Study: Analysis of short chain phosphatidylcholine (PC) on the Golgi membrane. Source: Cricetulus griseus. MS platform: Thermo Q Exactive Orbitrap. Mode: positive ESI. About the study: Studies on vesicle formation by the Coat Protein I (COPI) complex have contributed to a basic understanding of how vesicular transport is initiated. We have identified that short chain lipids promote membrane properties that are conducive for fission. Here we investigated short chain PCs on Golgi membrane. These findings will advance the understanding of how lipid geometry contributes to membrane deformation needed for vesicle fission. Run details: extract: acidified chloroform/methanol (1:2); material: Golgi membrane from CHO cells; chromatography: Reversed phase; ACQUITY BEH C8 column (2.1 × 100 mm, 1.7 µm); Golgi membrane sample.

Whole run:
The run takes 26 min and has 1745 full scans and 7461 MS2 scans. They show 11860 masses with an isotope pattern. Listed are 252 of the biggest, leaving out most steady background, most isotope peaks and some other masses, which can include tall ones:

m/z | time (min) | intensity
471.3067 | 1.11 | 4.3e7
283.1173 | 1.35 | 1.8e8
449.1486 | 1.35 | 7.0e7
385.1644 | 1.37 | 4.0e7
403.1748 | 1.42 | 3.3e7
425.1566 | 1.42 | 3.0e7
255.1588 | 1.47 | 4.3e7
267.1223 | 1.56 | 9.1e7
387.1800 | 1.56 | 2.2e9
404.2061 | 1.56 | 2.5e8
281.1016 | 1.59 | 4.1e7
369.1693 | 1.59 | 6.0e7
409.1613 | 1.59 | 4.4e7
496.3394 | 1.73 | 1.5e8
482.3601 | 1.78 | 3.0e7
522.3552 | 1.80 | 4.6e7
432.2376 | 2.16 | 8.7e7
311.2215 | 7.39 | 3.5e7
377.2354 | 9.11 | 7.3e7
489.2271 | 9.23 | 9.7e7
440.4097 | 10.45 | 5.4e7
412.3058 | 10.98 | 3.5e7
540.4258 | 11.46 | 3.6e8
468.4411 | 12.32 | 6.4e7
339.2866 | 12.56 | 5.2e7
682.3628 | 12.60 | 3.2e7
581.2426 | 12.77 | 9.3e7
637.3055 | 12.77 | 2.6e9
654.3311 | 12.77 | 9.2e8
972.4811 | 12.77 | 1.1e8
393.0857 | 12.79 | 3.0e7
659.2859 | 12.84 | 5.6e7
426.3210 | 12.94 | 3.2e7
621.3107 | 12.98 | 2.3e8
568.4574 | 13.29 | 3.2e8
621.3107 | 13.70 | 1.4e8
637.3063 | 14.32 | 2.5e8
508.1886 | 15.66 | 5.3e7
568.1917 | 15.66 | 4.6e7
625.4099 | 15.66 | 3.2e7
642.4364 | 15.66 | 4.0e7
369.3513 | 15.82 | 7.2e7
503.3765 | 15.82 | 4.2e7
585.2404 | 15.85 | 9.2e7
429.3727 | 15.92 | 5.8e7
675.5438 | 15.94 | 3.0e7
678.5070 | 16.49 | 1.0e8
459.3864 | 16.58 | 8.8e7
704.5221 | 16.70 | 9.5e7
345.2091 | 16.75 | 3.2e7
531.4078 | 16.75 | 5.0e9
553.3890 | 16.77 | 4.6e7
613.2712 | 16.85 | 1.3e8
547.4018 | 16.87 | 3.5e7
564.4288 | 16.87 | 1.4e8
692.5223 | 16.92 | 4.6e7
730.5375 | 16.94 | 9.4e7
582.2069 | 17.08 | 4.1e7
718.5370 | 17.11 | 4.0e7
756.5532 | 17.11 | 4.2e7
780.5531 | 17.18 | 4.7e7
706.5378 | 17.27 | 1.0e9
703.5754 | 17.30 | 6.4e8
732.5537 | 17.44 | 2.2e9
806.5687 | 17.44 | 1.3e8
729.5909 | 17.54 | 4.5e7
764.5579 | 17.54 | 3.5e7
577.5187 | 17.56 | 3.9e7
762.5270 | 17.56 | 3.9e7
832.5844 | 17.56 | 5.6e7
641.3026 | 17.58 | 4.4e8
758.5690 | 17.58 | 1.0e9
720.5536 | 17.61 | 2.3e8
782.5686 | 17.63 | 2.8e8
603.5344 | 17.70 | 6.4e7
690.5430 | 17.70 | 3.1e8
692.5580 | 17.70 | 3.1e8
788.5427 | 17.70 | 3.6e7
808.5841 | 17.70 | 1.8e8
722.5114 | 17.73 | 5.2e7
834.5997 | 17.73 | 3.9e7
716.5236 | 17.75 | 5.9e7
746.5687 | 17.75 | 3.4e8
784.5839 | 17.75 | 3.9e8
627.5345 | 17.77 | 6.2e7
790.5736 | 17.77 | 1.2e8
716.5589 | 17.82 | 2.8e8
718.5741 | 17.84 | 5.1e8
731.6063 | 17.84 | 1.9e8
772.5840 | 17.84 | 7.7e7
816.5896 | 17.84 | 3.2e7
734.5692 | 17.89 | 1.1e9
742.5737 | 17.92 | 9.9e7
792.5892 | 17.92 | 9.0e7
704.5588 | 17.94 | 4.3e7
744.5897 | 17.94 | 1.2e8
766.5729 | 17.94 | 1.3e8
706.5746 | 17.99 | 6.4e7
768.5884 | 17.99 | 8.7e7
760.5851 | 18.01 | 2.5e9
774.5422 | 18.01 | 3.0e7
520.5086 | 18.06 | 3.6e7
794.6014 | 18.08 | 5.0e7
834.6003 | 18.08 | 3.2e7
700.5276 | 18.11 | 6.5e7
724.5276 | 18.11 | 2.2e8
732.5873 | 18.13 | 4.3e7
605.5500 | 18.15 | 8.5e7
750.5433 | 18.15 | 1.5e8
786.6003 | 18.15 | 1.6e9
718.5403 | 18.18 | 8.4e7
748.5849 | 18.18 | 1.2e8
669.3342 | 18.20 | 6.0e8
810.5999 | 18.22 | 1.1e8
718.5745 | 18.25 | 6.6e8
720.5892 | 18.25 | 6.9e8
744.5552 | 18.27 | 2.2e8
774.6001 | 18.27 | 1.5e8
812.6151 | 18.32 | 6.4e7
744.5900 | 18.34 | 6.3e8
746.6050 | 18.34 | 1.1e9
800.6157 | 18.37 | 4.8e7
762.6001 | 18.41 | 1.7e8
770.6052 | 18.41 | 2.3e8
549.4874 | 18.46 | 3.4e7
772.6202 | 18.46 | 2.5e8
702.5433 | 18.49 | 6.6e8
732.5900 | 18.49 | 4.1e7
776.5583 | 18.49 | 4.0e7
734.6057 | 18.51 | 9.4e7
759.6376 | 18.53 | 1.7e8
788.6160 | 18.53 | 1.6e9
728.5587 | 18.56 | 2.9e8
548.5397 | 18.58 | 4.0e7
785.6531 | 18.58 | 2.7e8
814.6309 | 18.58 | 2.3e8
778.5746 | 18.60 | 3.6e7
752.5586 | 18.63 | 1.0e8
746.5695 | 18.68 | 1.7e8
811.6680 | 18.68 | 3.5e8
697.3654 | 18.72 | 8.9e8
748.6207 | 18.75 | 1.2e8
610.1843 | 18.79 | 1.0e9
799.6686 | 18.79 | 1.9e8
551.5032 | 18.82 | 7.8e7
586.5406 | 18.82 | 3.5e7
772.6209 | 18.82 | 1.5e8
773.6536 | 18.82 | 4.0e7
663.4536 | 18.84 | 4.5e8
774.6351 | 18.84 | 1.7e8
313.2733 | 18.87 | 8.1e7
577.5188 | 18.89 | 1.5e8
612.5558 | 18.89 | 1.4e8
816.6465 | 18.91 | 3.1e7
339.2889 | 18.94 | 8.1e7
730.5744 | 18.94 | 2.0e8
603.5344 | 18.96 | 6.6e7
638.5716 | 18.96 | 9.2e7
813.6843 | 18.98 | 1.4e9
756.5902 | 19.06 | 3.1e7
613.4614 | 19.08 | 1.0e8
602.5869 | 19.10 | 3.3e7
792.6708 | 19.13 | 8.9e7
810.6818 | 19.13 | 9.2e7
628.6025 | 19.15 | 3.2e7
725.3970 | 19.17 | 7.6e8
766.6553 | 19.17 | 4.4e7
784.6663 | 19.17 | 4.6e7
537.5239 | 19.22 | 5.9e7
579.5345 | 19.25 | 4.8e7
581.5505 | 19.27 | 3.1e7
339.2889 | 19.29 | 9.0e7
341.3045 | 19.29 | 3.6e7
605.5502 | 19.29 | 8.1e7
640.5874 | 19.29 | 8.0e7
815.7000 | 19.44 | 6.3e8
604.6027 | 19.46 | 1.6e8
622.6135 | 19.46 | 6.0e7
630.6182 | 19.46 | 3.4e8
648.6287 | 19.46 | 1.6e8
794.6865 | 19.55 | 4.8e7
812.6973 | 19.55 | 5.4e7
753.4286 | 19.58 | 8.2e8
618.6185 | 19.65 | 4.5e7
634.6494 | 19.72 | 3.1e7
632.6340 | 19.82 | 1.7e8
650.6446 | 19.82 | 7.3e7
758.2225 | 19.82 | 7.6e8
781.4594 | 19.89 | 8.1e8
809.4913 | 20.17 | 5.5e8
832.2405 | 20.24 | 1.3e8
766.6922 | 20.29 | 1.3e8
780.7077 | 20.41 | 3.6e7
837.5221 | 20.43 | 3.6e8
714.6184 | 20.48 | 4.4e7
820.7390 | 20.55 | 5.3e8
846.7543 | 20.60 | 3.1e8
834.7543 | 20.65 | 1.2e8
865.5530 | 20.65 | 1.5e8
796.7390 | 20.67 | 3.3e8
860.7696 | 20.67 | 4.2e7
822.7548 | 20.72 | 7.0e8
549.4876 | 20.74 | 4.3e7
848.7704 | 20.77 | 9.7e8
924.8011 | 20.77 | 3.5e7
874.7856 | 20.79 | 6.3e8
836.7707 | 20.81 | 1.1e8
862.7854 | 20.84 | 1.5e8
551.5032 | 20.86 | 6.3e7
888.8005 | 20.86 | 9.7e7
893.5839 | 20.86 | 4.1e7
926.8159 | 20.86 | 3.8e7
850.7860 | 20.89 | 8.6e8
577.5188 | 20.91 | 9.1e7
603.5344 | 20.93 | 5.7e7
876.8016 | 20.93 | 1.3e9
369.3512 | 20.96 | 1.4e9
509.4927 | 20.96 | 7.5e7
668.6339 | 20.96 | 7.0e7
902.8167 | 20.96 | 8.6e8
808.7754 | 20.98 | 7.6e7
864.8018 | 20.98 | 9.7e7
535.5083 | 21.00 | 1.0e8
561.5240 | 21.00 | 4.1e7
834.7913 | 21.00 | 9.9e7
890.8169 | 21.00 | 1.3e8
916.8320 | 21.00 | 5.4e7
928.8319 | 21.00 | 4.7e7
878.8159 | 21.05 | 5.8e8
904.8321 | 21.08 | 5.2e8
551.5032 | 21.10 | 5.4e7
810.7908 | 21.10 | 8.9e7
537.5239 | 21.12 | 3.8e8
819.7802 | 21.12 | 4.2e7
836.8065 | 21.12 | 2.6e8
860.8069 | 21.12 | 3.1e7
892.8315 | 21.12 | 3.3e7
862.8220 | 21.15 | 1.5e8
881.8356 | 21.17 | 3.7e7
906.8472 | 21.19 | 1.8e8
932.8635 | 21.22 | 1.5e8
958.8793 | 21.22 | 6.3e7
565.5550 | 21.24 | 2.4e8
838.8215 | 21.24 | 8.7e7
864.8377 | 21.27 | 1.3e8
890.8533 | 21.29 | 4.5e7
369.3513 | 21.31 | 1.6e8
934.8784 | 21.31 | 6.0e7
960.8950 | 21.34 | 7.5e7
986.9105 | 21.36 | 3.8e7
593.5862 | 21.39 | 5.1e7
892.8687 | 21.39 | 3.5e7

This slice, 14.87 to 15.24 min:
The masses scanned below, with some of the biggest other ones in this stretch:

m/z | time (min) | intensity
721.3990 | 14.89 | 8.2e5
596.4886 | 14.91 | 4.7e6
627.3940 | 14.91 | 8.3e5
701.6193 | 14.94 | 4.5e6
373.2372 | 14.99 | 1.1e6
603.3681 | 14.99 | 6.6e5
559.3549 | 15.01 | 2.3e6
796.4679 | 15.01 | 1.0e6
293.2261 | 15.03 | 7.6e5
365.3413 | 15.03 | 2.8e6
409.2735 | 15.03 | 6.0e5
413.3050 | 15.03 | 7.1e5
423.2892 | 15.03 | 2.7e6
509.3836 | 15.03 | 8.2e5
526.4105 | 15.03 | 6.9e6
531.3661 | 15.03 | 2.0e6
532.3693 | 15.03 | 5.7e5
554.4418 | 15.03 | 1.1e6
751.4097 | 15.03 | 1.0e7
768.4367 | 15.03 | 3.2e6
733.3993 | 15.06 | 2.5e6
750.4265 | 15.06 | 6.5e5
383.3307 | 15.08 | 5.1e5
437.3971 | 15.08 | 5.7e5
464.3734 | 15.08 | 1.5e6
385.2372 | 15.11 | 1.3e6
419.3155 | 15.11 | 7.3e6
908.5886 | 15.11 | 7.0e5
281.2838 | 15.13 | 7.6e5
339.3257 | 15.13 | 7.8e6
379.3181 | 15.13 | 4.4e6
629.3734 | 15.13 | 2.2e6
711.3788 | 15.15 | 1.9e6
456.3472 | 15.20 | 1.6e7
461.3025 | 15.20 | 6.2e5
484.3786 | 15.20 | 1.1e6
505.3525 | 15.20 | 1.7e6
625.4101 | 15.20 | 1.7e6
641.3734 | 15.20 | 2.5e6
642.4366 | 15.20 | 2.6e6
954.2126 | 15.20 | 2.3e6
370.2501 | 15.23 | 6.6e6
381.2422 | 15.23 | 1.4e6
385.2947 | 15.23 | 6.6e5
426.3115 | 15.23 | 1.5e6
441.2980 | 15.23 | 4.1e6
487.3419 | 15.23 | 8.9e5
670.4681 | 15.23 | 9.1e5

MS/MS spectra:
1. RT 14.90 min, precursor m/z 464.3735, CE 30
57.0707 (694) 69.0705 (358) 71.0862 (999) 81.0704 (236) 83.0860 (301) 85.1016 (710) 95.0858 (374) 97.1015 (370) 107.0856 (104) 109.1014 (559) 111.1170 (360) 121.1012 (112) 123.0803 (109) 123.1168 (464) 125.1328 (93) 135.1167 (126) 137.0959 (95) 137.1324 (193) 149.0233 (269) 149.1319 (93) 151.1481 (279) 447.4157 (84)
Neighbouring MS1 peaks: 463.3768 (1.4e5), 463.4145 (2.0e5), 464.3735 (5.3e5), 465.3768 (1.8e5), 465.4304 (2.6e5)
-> Composition C28H50NO4+; not identified further. Confidence 1.00.
Fragment ions: m/z 151.1481 C11H19+; m/z 149.1319 C11H17+; m/z 149.0233 C8H5O3+; m/z 137.1324 C10H17+; m/z 137.0959 C9H13O+; m/z 135.1167 C10H15+; m/z 125.1328 C9H17+; m/z 123.0803 C8H11O+; m/z 121.1012 C9H13+; m/z 111.1170 C8H15+; m/z 109.1014 C8H13+; m/z 107.0856 C8H11+; m/z 97.1015 C7H13+; m/z 95.0858 C7H11+; m/z 85.1016 C6H13+; m/z 83.0860 C6H11+; m/z 81.0704 C6H9+; m/z 71.0862 C5H11+; m/z 69.0705 C5H9+; m/z 57.0707 C4H9+

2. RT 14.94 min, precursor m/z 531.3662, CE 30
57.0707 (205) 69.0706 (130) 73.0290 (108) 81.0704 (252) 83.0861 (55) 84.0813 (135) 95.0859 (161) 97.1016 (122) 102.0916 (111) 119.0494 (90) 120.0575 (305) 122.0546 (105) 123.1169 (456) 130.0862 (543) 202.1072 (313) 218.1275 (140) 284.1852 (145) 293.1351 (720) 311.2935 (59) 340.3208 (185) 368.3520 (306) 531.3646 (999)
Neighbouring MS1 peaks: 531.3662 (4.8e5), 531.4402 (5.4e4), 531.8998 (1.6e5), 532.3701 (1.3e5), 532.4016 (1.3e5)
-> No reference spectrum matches. No formula scored well. Low-mass fragments fit 130.0862 C6H12NO2+, 102.0916 C5H12NO+, 97.1016 C7H13+, 95.0859 C7H11+, 84.0813 C5H10N+, 83.0861 C6H11+, 81.0704 C6H9+, 73.0290 C3H5O2+, 69.0706 C5H9+. Often a marker: 84.0813 (lysine or pipecolate immonium); isomers are possible.

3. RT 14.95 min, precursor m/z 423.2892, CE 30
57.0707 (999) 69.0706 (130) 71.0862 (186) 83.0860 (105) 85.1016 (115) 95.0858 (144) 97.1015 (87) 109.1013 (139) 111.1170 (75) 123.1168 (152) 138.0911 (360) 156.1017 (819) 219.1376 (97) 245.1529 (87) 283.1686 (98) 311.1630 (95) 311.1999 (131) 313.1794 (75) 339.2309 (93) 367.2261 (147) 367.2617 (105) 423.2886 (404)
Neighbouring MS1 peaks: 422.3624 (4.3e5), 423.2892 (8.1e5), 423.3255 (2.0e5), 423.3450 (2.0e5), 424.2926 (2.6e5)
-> Tentative composition C28H39O3+. A better scan would help confirm this. Confidence 0.76.
Fragment ions: m/z 423.2886 C28H39O3+ precursor; m/z 367.2261 C24H31O3+ (loss of C4H8); m/z 313.1794 C20H25O3+; m/z 219.1376 C14H19O2+; m/z 111.1170 C8H15+; m/z 109.1013 C8H13+; m/z 97.1015 C7H13+; m/z 95.0858 C7H11+; m/z 85.1016 C6H13+; m/z 83.0860 C6H11+; m/z 71.0862 C5H11+; m/z 69.0706 C5H9+; m/z 57.0707 C4H9+

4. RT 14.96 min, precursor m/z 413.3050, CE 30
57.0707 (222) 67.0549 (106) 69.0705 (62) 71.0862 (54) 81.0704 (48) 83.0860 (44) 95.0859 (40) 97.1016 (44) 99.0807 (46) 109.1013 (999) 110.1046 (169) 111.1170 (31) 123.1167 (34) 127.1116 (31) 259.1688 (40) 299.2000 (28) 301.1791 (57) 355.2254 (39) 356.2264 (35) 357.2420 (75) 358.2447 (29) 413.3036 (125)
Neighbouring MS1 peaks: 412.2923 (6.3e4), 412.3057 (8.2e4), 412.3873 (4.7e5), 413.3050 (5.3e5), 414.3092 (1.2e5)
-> Tentative composition C27H41O3+. This spectrum alone may not be enough to confirm it. Confidence 0.63.
Fragment ions: m/z 413.3036 C27H41O3+ precursor; m/z 357.2420 C23H33O3+ (loss of C4H8); m/z 109.1013 C8H13+; m/z 99.0807 C6H11O+; m/z 97.1016 C7H13+; m/z 95.0859 C7H11+; m/z 83.0860 C6H11+; m/z 81.0704 C6H9+; m/z 71.0862 C5H11+; m/z 69.0705 C5H9+; m/z 67.0549 C5H7+; m/z 57.0707 C4H9+

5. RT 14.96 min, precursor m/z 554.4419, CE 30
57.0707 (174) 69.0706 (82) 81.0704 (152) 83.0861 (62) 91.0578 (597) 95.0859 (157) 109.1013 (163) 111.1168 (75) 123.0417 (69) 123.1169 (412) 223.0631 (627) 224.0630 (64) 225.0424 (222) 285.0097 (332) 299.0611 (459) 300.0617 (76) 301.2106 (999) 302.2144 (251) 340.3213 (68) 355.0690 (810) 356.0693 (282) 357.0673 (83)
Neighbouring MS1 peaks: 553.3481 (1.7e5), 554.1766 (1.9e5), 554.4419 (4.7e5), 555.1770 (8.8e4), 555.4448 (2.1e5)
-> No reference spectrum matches. No formula scored well. Low-mass fragments fit 111.1168 C8H15+, 109.1013 C8H13+, 95.0859 C7H11+, 83.0861 C6H11+, 81.0704 C6H9+, 69.0706 C5H9+.

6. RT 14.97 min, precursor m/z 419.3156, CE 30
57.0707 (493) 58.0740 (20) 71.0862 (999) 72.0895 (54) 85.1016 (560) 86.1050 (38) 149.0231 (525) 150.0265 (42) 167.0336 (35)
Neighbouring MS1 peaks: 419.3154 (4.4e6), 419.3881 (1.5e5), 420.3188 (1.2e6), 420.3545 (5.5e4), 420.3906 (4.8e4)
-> Formula only (level 4): C26H42O4, [M+H]+.
Fragment ions: m/z 149.0231 C8H5O3+; m/z 85.1016 C6H13+; m/z 71.0862 C5H11+; m/z 57.0707 C4H9+

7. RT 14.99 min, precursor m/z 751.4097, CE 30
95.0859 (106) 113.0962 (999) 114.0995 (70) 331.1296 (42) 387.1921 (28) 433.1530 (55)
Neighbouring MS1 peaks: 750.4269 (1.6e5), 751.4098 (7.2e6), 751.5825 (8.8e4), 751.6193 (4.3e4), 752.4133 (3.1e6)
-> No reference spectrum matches. No formula scored well. Low-mass fragments fit 113.0962 C7H13O+, 95.0859 C7H11+.

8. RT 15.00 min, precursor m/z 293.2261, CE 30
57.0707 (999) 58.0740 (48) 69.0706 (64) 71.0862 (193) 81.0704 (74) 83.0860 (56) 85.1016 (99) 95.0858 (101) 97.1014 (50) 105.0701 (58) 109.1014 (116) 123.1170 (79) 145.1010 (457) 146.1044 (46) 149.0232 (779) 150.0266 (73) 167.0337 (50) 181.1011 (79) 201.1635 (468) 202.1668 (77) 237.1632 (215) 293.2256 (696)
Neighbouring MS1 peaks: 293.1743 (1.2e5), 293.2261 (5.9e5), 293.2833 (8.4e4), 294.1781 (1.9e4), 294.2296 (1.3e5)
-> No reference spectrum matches. No formula scored well. Losses from the precursor: C4H8 to 237.1632. Low-mass fragments fit 145.1010 C11H13+, 109.1014 C8H13+, 105.0701 C8H9+, 97.1014 C7H13+, 95.0858 C7H11+, 85.1016 C6H13+, 83.0860 C6H11+, 81.0704 C6H9+, 71.0862 C5H11+, 69.0706 C5H9+.

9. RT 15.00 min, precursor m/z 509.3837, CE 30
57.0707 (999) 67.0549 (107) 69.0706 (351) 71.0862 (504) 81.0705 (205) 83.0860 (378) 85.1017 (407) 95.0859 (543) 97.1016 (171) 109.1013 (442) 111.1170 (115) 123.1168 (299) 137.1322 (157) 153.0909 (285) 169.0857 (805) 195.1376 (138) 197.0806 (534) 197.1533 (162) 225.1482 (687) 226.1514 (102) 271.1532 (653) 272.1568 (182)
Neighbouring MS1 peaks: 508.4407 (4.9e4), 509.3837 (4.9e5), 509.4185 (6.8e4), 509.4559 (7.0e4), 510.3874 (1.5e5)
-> Tentative composition C30H53O6+. Confidence 0.89.
Fragment ions: m/z 225.1482 C13H21O3+; m/z 197.1533 C12H21O2+; m/z 197.0806 C10H13O4+; m/z 195.1376 C12H19O2+; m/z 169.0857 C9H13O3+; m/z 153.0909 C9H13O2+; m/z 137.1322 C10H17+; m/z 111.1170 C8H15+; m/z 109.1013 C8H13+; m/z 97.1016 C7H13+; m/z 95.0859 C7H11+; m/z 85.1017 C6H13+; m/z 83.0860 C6H11+; m/z 81.0705 C6H9+; m/z 71.0862 C5H11+; m/z 69.0706 C5H9+; m/z 67.0549 C5H7+; m/z 57.0707 C4H9+

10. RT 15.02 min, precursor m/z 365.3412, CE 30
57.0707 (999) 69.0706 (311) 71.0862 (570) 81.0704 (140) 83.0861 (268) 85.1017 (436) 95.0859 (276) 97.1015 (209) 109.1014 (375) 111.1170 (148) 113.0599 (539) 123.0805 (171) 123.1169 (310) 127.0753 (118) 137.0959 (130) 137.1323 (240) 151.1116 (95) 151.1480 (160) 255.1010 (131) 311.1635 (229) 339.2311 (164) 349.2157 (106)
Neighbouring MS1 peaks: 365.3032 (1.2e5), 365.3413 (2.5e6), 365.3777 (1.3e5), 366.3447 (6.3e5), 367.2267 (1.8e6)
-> C24H45O2+; most likely C24H44O2 as [M+H]+. No structure assigned. Confidence 0.77.
Fragment ions: m/z 151.1480 C11H19+; m/z 151.1116 C10H15O+; m/z 137.1323 C10H17+; m/z 137.0959 C9H13O+; m/z 127.0753 C7H11O2+; m/z 123.0805 C8H11O+; m/z 113.0599 C6H9O2+; m/z 111.1170 C8H15+; m/z 109.1014 C8H13+; m/z 97.1015 C7H13+; m/z 95.0859 C7H11+; m/z 85.1017 C6H13+; m/z 83.0861 C6H11+; m/z 81.0704 C6H9+; m/z 71.0862 C5H11+; m/z 69.0706 C5H9+; m/z 57.0707 C4H9+

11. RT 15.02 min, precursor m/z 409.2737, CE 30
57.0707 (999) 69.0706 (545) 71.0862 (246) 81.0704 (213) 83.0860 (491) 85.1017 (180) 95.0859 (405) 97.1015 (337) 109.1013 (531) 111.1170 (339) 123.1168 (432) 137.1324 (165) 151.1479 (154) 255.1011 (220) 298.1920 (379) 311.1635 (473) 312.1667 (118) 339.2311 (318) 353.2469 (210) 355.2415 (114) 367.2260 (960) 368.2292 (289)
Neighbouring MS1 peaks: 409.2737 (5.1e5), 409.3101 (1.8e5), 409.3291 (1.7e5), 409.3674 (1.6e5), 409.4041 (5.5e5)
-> Tentative composition C27H37O3+. Confidence 0.80. The spectrum may be mixed.
Fragment ions: m/z 355.2415 C27H31+ (loss of 3 H2O); m/z 353.2469 C24H33O2+ (loss of C3H4O); m/z 255.1011 C16H15O3+; m/z 151.1479 C11H19+; m/z 137.1324 C10H17+; m/z 111.1170 C8H15+; m/z 109.1013 C8H13+; m/z 97.1015 C7H13+; m/z 95.0859 C7H11+; m/z 85.1017 C6H13+; m/z 83.0860 C6H11+; m/z 81.0704 C6H9+; m/z 71.0862 C5H11+; m/z 69.0706 C5H9+; m/z 57.0707 C4H9+

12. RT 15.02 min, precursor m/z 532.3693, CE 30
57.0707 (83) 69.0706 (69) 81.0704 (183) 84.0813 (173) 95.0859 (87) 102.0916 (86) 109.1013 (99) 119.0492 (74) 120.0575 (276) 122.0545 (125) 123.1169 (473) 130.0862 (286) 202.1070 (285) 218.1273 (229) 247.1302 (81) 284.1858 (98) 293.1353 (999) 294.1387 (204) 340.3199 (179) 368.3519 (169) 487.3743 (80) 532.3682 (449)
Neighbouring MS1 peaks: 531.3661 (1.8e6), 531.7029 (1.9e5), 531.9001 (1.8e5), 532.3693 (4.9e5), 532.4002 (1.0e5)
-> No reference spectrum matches. No formula scored well. Low-mass fragments fit 130.0862 C6H12NO2+, 109.1013 C8H13+, 102.0916 C5H12NO+, 95.0859 C7H11+, 84.0813 C5H10N+, 81.0704 C6H9+, 69.0706 C5H9+. Often a marker: 84.0813 (lysine or pipecolate immonium); isomers are possible. The spectrum may be mixed.

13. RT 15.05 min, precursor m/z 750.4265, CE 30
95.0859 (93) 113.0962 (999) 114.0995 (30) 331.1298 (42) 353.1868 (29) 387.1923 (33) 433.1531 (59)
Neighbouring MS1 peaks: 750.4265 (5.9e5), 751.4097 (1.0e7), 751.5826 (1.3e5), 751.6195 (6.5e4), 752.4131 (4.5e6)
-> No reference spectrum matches. No formula scored well. Low-mass fragments fit 113.0962 C7H13O+, 95.0859 C7H11+.

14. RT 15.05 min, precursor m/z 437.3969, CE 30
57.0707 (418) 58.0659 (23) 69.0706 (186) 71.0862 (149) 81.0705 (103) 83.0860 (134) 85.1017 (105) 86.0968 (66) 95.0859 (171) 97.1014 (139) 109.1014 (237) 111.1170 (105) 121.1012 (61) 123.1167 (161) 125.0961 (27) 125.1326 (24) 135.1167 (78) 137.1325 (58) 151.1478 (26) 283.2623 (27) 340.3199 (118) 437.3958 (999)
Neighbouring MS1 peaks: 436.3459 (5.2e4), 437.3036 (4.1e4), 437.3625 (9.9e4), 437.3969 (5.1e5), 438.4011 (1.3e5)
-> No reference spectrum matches. No formula scored well. Low-mass fragments fit 137.1325 C10H17+, 135.1167 C10H15+, 125.1326 C9H17+, 125.0961 C8H13O+, 121.1012 C9H13+, 111.1170 C8H15+, 109.1014 C8H13+, 97.1014 C7H13+, 95.0859 C7H11+, 86.0968 C5H12N+, 85.1017 C6H13+, 83.0860 C6H11+, 81.0705 C6H9+, 71.0862 C5H11+, 69.0706 C5H9+. Often a marker: 86.0968 (leucine or isoleucine immonium); isomers are possible.

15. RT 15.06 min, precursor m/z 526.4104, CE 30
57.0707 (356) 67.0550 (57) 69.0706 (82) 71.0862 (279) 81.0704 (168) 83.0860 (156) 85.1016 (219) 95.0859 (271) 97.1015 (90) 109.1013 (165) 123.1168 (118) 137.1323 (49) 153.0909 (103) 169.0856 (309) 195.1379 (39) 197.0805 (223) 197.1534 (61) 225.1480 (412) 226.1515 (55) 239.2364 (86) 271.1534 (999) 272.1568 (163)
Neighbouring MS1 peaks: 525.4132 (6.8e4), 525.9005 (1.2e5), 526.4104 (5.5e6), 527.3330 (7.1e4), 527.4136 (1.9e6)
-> Elutes with scan 9, and together they fit one molecule, C30H52O6, as [M+H]+ there and [M+NH4]+ here. That would make the ion C30H56NO6+.
Fragment ions: m/z 239.2364 C16H31O+; m/z 225.1480 C13H21O3+; m/z 197.1534 C12H21O2+; m/z 197.0805 C10H13O4+; m/z 169.0856 C9H13O3+; m/z 153.0909 C9H13O2+; m/z 137.1323 C10H17+; m/z 109.1013 C8H13+; m/z 97.1015 C7H13+; m/z 95.0859 C7H11+; m/z 85.1016 C6H13+; m/z 83.0860 C6H11+; m/z 81.0704 C6H9+; m/z 71.0862 C5H11+; m/z 69.0706 C5H9+; m/z 67.0550 C5H7+; m/z 57.0707 C4H9+

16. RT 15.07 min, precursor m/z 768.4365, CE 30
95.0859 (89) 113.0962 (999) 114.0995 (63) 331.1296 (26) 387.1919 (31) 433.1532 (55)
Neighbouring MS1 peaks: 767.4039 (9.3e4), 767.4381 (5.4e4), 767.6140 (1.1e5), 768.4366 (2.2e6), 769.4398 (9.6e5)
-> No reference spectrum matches. No formula scored well. Low-mass fragments fit 113.0962 C7H13O+, 95.0859 C7H11+.

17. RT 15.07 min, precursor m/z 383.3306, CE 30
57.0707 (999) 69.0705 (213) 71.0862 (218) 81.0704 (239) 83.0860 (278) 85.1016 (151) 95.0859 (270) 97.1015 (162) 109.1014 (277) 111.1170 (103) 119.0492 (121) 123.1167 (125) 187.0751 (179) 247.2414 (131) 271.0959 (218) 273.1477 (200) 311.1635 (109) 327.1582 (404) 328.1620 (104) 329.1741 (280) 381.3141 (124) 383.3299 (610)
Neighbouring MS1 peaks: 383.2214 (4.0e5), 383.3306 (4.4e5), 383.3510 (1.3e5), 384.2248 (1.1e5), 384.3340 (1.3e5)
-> Tentative composition C27H43O+. Confidence 0.65. The spectrum may be mixed.
Fragment ions: m/z 383.3299 C27H43O+ precursor; m/z 119.0492 C8H7O+; m/z 111.1170 C8H15+; m/z 109.1014 C8H13+; m/z 97.1015 C7H13+; m/z 95.0859 C7H11+; m/z 85.1016 C6H13+; m/z 83.0860 C6H11+; m/z 81.0704 C6H9+; m/z 71.0862 C5H11+; m/z 69.0705 C5H9+; m/z 57.0707 C4H9+

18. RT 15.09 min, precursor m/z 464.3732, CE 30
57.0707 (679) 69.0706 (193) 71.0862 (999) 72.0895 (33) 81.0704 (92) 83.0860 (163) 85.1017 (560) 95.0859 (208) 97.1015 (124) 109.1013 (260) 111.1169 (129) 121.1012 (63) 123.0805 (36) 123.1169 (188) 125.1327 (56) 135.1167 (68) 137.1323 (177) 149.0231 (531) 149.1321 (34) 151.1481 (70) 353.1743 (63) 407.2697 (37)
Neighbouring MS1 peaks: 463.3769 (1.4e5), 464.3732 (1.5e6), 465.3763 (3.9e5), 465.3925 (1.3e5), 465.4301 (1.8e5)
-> Composition C28H50NO4+; not identified further. Confidence 1.00.
Fragment ions: m/z 151.1481 C11H19+; m/z 149.0231 C8H5O3+; m/z 137.1323 C10H17+; m/z 135.1167 C10H15+; m/z 125.1327 C9H17+; m/z 121.1012 C9H13+; m/z 111.1169 C8H15+; m/z 109.1013 C8H13+; m/z 97.1015 C7H13+; m/z 95.0859 C7H11+; m/z 85.1017 C6H13+; m/z 83.0860 C6H11+; m/z 81.0704 C6H9+; m/z 71.0862 C5H11+; m/z 69.0706 C5H9+; m/z 57.0707 C4H9+

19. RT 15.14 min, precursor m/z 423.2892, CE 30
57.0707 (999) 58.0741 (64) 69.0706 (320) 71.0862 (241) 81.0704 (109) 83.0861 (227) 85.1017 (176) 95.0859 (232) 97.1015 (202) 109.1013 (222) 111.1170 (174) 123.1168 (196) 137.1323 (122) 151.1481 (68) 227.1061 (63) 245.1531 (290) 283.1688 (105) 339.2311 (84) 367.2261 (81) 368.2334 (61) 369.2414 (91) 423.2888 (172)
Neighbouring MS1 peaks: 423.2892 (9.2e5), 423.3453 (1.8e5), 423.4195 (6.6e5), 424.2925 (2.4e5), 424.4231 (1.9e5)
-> Tentative composition C28H39O3+. Confidence 0.77. The spectrum may be mixed.
Fragment ions: m/z 423.2888 C28H39O3+ precursor; m/z 367.2261 C24H31O3+ (loss of C4H8); m/z 283.1688 C19H23O2+; m/z 245.1531 C16H21O2+; m/z 151.1481 C11H19+; m/z 137.1323 C10H17+; m/z 111.1170 C8H15+; m/z 109.1013 C8H13+; m/z 97.1015 C7H13+; m/z 95.0859 C7H11+; m/z 85.1017 C6H13+; m/z 83.0861 C6H11+; m/z 81.0704 C6H9+; m/z 71.0862 C5H11+; m/z 69.0706 C5H9+; m/z 57.0707 C4H9+

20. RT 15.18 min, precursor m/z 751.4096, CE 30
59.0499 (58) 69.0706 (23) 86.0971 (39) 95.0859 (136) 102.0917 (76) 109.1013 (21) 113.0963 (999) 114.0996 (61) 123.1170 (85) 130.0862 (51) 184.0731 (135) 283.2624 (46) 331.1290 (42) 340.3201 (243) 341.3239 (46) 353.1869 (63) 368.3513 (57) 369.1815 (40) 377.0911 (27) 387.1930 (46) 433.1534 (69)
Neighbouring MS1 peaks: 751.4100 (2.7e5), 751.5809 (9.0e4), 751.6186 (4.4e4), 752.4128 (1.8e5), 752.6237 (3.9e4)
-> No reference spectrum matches. No formula scored well. Low-mass fragments fit 130.0862 C6H12NO2+, 113.0963 C7H13O+, 102.0917 C5H12NO+, 95.0859 C7H11+.

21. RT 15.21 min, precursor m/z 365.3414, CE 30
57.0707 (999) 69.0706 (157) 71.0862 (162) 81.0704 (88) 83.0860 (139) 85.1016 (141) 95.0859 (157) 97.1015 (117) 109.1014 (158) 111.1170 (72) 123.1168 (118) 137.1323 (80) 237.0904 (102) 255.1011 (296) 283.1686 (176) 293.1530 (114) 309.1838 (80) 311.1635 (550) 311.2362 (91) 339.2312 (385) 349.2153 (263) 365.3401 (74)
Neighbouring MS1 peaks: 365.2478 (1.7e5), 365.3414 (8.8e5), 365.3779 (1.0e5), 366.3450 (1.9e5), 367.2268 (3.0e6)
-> C24H45O2+; most likely C24H44O2 as [M+H]+. No structure assigned. Confidence 0.78.
Fragment ions: m/z 365.3401 C24H45O2+ precursor; m/z 137.1323 C10H17+; m/z 111.1170 C8H15+; m/z 109.1014 C8H13+; m/z 97.1015 C7H13+; m/z 95.0859 C7H11+; m/z 85.1016 C6H13+; m/z 83.0860 C6H11+; m/z 81.0704 C6H9+; m/z 71.0862 C5H11+; m/z 69.0706 C5H9+; m/z 57.0707 C4H9+

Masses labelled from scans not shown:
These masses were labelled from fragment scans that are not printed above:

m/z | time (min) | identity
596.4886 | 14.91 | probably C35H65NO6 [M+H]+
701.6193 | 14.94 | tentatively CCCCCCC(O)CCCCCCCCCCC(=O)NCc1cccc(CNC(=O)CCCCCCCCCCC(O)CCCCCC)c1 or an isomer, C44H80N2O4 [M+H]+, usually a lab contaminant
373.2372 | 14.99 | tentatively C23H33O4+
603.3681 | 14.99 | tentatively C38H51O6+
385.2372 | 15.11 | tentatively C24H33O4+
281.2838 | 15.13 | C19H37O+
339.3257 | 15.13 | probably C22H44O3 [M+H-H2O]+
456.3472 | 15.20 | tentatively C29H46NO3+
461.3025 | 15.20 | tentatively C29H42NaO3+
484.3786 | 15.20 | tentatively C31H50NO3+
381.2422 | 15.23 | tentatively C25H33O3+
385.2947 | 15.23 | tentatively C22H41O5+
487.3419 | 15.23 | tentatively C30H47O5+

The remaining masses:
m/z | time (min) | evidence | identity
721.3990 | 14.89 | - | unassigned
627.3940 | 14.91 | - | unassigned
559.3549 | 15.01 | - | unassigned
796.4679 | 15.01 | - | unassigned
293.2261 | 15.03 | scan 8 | unassigned
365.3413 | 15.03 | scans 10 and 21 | probably C24H44O2 [M+H]+
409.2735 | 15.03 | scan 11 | tentatively C27H37O3+ (the spectrum may be mixed)
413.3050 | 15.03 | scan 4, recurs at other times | tentatively C27H41O3+ (perhaps background, or a peak's tail)
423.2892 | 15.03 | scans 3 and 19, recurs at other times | tentatively C28H39O3+ (perhaps background, or a peak's tail)
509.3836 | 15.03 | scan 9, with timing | probably [M+H]+ of the molecule that gives 526.4105 (C30H52O6)
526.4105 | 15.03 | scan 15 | probably C30H52O6 [M+NH4]+
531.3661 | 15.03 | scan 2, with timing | probably [M+Na]+ of the molecule that gives 526.4105 (C30H52O6)
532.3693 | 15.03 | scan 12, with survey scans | probably an isotope peak of 531.3661
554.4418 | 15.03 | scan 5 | unassigned
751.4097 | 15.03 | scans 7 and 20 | unassigned
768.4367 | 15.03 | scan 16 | unassigned
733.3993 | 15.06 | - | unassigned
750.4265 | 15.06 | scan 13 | unassigned
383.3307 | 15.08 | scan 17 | tentatively C27H43O+ (the spectrum may be mixed)
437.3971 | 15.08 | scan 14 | unassigned
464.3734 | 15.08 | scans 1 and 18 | C28H50NO4+
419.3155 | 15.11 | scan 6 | probably C26H42O4 [M+H]+
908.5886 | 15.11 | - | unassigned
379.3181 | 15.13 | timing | probably [M+Na]+ of the molecule that gives 339.3257 (C22H44O3)
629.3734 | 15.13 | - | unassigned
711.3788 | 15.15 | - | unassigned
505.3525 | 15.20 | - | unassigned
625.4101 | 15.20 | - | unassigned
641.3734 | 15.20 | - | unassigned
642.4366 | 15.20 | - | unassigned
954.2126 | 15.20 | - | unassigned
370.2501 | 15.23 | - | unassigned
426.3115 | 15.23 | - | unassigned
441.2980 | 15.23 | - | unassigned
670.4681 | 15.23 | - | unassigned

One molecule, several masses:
- At 15.03 min, 3 masses probably come from one molecule, C30H52O6: 526.4105 [M+NH4]+, 509.3836 [M+H]+ and 531.3661 [M+Na]+.
- At 15.13 min, 2 masses probably come from one molecule, C22H44O3: 339.3257 [M+H-H2O]+ and 379.3181 [M+Na]+.